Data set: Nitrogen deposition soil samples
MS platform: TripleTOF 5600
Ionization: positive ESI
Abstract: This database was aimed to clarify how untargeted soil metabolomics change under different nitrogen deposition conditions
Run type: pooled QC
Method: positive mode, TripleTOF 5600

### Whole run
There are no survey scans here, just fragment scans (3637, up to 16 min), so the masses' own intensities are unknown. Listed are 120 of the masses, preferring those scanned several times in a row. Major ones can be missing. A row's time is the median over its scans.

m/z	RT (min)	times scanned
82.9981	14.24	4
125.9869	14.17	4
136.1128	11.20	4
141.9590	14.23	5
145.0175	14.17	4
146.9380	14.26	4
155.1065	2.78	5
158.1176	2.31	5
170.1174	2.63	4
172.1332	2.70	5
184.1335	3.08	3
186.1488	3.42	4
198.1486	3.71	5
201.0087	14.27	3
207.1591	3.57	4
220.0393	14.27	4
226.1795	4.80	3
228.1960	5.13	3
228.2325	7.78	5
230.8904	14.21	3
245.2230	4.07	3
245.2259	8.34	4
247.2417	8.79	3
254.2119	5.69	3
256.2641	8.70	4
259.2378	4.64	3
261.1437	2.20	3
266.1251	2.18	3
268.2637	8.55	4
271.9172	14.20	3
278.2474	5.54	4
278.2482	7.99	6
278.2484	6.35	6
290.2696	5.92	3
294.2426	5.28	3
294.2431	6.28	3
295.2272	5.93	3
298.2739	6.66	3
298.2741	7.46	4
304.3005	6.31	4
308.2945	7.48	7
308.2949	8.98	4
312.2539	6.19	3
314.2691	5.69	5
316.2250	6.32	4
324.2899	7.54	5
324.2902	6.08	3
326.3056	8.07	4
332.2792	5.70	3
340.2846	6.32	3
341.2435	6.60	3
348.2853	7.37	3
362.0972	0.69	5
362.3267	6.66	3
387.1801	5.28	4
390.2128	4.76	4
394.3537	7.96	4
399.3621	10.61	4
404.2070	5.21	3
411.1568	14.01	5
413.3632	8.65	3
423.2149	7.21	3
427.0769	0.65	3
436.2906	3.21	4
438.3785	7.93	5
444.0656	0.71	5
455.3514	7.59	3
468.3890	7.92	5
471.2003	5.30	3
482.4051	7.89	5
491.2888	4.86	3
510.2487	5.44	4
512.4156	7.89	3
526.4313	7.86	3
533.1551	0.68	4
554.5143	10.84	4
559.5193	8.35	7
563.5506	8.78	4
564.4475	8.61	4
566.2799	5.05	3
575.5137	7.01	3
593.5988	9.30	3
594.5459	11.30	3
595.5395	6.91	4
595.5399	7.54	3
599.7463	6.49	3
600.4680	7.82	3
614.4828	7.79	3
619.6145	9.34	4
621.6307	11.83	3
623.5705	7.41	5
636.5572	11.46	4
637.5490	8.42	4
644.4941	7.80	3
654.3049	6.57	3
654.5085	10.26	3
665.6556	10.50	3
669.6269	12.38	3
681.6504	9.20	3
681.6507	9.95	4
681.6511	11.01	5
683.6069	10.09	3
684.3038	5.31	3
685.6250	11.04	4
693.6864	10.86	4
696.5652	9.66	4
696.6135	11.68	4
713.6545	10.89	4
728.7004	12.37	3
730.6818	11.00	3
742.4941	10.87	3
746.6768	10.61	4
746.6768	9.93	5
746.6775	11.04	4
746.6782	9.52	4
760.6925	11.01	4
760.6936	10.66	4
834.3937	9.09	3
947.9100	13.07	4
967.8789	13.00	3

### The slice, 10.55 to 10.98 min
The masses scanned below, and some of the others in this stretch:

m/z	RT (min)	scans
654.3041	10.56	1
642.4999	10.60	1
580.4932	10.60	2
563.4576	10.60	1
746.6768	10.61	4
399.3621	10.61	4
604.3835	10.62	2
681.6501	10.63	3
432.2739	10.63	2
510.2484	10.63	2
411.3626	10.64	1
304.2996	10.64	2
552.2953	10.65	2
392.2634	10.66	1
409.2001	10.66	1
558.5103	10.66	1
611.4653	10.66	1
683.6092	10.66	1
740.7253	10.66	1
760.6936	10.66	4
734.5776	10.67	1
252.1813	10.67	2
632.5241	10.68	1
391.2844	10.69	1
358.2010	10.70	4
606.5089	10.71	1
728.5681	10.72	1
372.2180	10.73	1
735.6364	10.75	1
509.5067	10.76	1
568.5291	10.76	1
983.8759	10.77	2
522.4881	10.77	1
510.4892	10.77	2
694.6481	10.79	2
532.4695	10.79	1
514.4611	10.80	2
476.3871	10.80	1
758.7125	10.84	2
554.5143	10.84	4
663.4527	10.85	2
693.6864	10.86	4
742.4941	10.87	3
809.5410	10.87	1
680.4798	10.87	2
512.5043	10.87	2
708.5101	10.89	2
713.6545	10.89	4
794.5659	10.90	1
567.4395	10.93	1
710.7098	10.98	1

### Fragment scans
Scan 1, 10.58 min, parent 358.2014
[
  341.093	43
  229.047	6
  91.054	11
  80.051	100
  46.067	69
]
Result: Fragments with one fitting formula: 91.054 C7H7+, 80.051 C5H6N+.

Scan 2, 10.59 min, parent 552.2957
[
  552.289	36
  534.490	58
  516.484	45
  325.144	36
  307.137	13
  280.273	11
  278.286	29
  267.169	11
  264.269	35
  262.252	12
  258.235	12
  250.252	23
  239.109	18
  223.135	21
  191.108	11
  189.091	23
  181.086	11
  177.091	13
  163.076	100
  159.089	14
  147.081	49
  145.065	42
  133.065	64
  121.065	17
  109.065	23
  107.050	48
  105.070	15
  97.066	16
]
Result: Tentative composition C32H42NO7+. This scan alone may not settle the call. (p = 0.79)

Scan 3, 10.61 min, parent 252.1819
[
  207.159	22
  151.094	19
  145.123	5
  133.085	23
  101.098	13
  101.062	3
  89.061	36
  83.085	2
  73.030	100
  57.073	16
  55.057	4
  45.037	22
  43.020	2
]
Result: [M+NH4]+ of C11H22O5; best candidate, uncertain: 2-[2-(2-butoxyethoxy)ethoxy]ethyl formate, CCCCOCCOCCOCCOC=O. (p = 0.53). Class: Carboxylic acids and derivatives.
Candidates for C11H22O5 [M+NH4]+, with the chance of each: 2-[2-(2-butoxyethoxy)ethoxy]ethyl formate, CCCCOCCOCCOCCOC=O 53%; none of these 47%

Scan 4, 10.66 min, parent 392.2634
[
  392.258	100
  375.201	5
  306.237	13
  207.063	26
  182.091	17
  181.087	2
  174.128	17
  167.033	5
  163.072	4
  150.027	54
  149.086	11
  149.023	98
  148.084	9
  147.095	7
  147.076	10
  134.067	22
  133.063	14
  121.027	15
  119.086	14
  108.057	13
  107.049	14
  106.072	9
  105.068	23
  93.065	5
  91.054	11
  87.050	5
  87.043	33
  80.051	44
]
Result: Fragments with one fitting formula: 119.086 C9H11+, 91.054 C7H7+, 87.043 C4H7O2+, 80.051 C5H6N+.

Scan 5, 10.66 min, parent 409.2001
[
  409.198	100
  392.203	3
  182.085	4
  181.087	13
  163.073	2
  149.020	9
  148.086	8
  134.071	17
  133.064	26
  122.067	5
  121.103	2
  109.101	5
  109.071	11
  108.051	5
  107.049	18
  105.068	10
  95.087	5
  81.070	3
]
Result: Tentative composition C23H30NaO5+. This ion alone may not settle the call. (p = 0.84)

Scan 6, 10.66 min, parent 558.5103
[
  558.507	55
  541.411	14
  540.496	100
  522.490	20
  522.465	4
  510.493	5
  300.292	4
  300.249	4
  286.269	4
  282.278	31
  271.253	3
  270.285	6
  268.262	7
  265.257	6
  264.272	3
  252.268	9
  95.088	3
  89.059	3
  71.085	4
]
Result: Losses from the precursor: 2 H2O to 522.490. A weak lead: Cer 33:0;O4, C33H67NO5, [M+H]+. (p = 0.54)

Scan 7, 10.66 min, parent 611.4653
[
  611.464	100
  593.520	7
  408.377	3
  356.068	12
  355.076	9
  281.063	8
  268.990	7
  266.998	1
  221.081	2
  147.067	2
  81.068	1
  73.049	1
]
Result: Composition C37H64NaO5+; not identified further. This ion alone may not settle the call.

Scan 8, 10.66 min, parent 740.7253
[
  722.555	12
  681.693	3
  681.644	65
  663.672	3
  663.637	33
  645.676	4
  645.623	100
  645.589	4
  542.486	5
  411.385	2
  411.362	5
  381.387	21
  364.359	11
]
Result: Formula candidates: C50H94NO2+, score 0.39.

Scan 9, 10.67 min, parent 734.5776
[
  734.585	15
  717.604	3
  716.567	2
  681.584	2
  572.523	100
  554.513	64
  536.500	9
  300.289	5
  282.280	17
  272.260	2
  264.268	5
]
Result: Ion C40H80NO10+, likely [M+H]+ of C40H79NO10; structure open. (p = 0.99) Class: Sphingolipids.

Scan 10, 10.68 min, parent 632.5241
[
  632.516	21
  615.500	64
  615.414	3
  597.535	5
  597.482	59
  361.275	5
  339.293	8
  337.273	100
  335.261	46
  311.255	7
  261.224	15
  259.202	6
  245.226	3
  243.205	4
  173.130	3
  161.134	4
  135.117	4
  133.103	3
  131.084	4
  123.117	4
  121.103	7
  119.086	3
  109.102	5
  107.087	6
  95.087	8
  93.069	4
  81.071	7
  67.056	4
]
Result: Composition C39H70NO5+; not identified further. (p = 1.00) Class: Glycerolipids.

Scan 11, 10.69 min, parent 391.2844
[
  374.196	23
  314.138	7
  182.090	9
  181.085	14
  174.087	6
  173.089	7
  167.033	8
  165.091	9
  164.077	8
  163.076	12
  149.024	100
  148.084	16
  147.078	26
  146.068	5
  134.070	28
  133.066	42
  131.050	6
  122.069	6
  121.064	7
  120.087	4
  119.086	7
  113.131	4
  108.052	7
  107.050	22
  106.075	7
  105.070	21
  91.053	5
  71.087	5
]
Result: Ion C24H39O4+, likely [M+H]+ of C24H38O4; structure open. (p = 0.82). Class: Benzene and substituted derivatives.
Candidates for C24H38O4 [M+H]+, with the chance of each: bis(4-ethylhexyl) benzene-1,2-dicarboxylate, CCC(CC)CCCOC(=O)c1ccccc1C(=O)OCCCC(CC)CC 8%; CCCCCCCCOC(=O)c1ccccc1C(=O)OC(C)CCCC(C)C 5%; bis(4-methylheptyl) benzene-1,2-dicarboxylate, CCCC(C)CCCOC(=O)c1ccccc1C(=O)OCCCC(C)CCC 4%; Diisooctyl phthalate, CC(C)CCCCCOC(=O)c1ccccc1C(=O)OCCCCCC(C)C 3%; none of these 80%

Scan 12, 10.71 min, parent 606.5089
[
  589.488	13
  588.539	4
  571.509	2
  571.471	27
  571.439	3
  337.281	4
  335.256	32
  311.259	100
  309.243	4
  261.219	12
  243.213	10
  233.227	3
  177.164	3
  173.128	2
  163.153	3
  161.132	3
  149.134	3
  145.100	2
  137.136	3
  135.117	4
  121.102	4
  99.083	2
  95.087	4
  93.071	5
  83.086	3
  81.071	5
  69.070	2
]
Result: Fragments are those of a diacylglycerol. Mass fits DG 16:1_18:3, C37H64O5, as [M+NH4]+.

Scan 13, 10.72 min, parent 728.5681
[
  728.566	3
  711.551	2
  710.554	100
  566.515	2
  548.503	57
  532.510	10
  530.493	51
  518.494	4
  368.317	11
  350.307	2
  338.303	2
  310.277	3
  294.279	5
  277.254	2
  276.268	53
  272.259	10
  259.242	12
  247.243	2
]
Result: Ion C41H78NO9+, likely [M+H]+ of C41H77NO9; structure open. (p = 0.95) Class: Sphingolipids.

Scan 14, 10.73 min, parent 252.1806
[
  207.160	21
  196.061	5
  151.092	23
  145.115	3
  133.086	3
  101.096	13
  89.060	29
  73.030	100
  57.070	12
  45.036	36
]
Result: Losses from the precursor: CH3NO to 207.160. [M+NH4]+ of C11H22O5; best candidate, uncertain: 2-[2-(2-butoxyethoxy)ethoxy]ethyl formate, CCCCOCCOCCOCCOC=O. (p = 0.53). Class: Carboxylic acids and derivatives.
Candidates for C11H22O5 [M+NH4]+, with the chance of each: 2-[2-(2-butoxyethoxy)ethoxy]ethyl formate, CCCCOCCOCCOCCOC=O 53%; none of these 47%

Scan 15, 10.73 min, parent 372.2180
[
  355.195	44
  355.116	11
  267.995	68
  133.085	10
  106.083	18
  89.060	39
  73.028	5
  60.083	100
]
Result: Composition C22H30NO4+; not identified further. This ion alone may not settle the call.

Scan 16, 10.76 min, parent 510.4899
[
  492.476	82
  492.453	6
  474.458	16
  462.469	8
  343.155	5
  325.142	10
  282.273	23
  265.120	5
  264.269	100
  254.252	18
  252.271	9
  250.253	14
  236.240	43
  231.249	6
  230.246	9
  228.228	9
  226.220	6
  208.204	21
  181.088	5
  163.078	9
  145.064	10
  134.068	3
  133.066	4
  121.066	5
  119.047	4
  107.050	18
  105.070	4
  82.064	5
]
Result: Ion C32H64NO3+, likely [M+H]+ of C32H63NO3; structure open. (p = 0.85) Class: Sphingolipids. This scan alone may not settle the call.

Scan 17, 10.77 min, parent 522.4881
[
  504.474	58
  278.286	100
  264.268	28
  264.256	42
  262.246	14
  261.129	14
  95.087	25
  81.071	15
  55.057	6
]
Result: Tentative composition C33H64NO3+. This scan alone may not settle the call.

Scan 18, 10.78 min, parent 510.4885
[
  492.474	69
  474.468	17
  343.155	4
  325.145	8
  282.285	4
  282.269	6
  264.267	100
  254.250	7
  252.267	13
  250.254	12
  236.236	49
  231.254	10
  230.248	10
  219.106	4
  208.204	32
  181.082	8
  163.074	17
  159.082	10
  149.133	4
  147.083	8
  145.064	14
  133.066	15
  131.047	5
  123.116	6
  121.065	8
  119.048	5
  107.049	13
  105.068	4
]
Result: Ion C32H64NO3+, likely [M+H]+ of C32H63NO3; structure open. (p = 0.98) Class: Sphingolipids.

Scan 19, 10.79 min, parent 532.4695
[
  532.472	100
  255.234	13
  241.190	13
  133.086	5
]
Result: Comes out with scan 16, and together they fit one molecule, C32H63NO3, as [M+H]+ there and [M+Na]+ here. Likely the lipid Cer 32:1;O2 (C32H63NO3, [M+Na]+). This ion alone may not settle the call. (p = 0.79)

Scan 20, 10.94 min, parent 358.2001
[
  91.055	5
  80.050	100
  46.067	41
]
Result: Tentative composition C21H28NO4+. (p = 0.52).
Candidates for C21H27NO4 [M+H]+, with the chance of each: CCCC(CC(=O)CC(=O)CCc1ccc(O)c(OC)c1)c1cc[nH]c1 11%; none of these 89%

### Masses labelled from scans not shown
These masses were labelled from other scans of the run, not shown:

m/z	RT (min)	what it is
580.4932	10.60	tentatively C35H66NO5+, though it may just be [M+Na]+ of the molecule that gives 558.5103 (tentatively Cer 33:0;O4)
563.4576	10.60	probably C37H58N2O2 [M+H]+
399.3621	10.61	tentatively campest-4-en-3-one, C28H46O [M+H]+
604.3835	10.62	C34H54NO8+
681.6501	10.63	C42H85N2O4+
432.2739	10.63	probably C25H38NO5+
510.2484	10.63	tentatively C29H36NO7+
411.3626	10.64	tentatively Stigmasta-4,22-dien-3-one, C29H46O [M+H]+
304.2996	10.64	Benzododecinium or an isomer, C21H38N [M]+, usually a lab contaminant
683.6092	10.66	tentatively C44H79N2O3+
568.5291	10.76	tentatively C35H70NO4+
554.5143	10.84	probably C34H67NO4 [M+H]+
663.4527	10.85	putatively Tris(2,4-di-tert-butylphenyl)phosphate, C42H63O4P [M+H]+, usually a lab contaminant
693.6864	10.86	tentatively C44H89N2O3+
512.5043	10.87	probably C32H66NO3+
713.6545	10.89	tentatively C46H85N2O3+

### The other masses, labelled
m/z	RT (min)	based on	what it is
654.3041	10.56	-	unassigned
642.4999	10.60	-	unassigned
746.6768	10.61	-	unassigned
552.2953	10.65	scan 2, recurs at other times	tentatively C32H42NO7+ (perhaps background, or a peak's tail)
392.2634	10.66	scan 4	unassigned
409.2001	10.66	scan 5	tentatively C23H30NaO5+
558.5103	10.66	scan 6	tentatively Cer 33:0;O4, C33H67NO5 [M+H]+
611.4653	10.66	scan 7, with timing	probably [M+Na]+ of the molecule that gives 606.5089 (DG 16:1_18:3)
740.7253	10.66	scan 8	unassigned
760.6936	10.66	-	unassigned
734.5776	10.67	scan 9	probably C40H79NO10 [M+H]+
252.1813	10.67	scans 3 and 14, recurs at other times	tentatively 2-[2-(2-butoxyethoxy)ethoxy]ethyl formate, C11H22O5 [M+NH4]+, usually a lab contaminant (perhaps background, or a peak's tail)
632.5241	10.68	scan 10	C39H70NO5+
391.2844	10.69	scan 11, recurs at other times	probably C24H38O4 [M+H]+ (perhaps background, or a peak's tail)
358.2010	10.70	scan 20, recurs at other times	tentatively C21H28NO4+ (perhaps background, or a peak's tail)
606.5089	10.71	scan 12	DG 16:1_18:3, C37H64O5 [M+NH4]+
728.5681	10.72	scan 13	probably C41H77NO9 [M+H]+
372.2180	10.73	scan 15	probably C22H30NO4+
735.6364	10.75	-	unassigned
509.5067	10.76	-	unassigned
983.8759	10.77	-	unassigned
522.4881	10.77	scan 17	tentatively C33H64NO3+
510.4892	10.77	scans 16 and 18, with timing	probably [M+H]+ of the molecule that gives 532.4695 (likely Cer 32:1;O2)
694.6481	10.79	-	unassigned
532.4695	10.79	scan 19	likely Cer 32:1;O2, C32H63NO3 [M+Na]+
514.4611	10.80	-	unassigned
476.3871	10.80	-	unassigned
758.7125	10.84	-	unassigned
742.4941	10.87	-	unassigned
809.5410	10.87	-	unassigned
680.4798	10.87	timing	probably [M+NH4]+ of the molecule that gives 663.4527 (putatively Tris(2,4-di-tert-butylphenyl)phosphate), usually a lab contaminant
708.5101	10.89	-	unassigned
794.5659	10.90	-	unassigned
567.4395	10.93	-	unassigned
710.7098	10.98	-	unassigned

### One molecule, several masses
- At 10.71 min, 2 masses probably come from one molecule, DG 16:1_18:3 (C37H64O5): 606.5089 [M+NH4]+ and 611.4653 [M+Na]+.
- At 10.79 min, 2 masses probably come from one molecule, likely Cer 32:1;O2 (C32H63NO3): 532.4695 [M+Na]+ and 510.4892 [M+H]+.
- At 10.85 min, 2 masses probably come from one molecule, putatively Tris(2,4-di-tert-butylphenyl)phosphate (C42H63O4P), usually a lab contaminant: 663.4527 [M+H]+ and 680.4798 [M+NH4]+.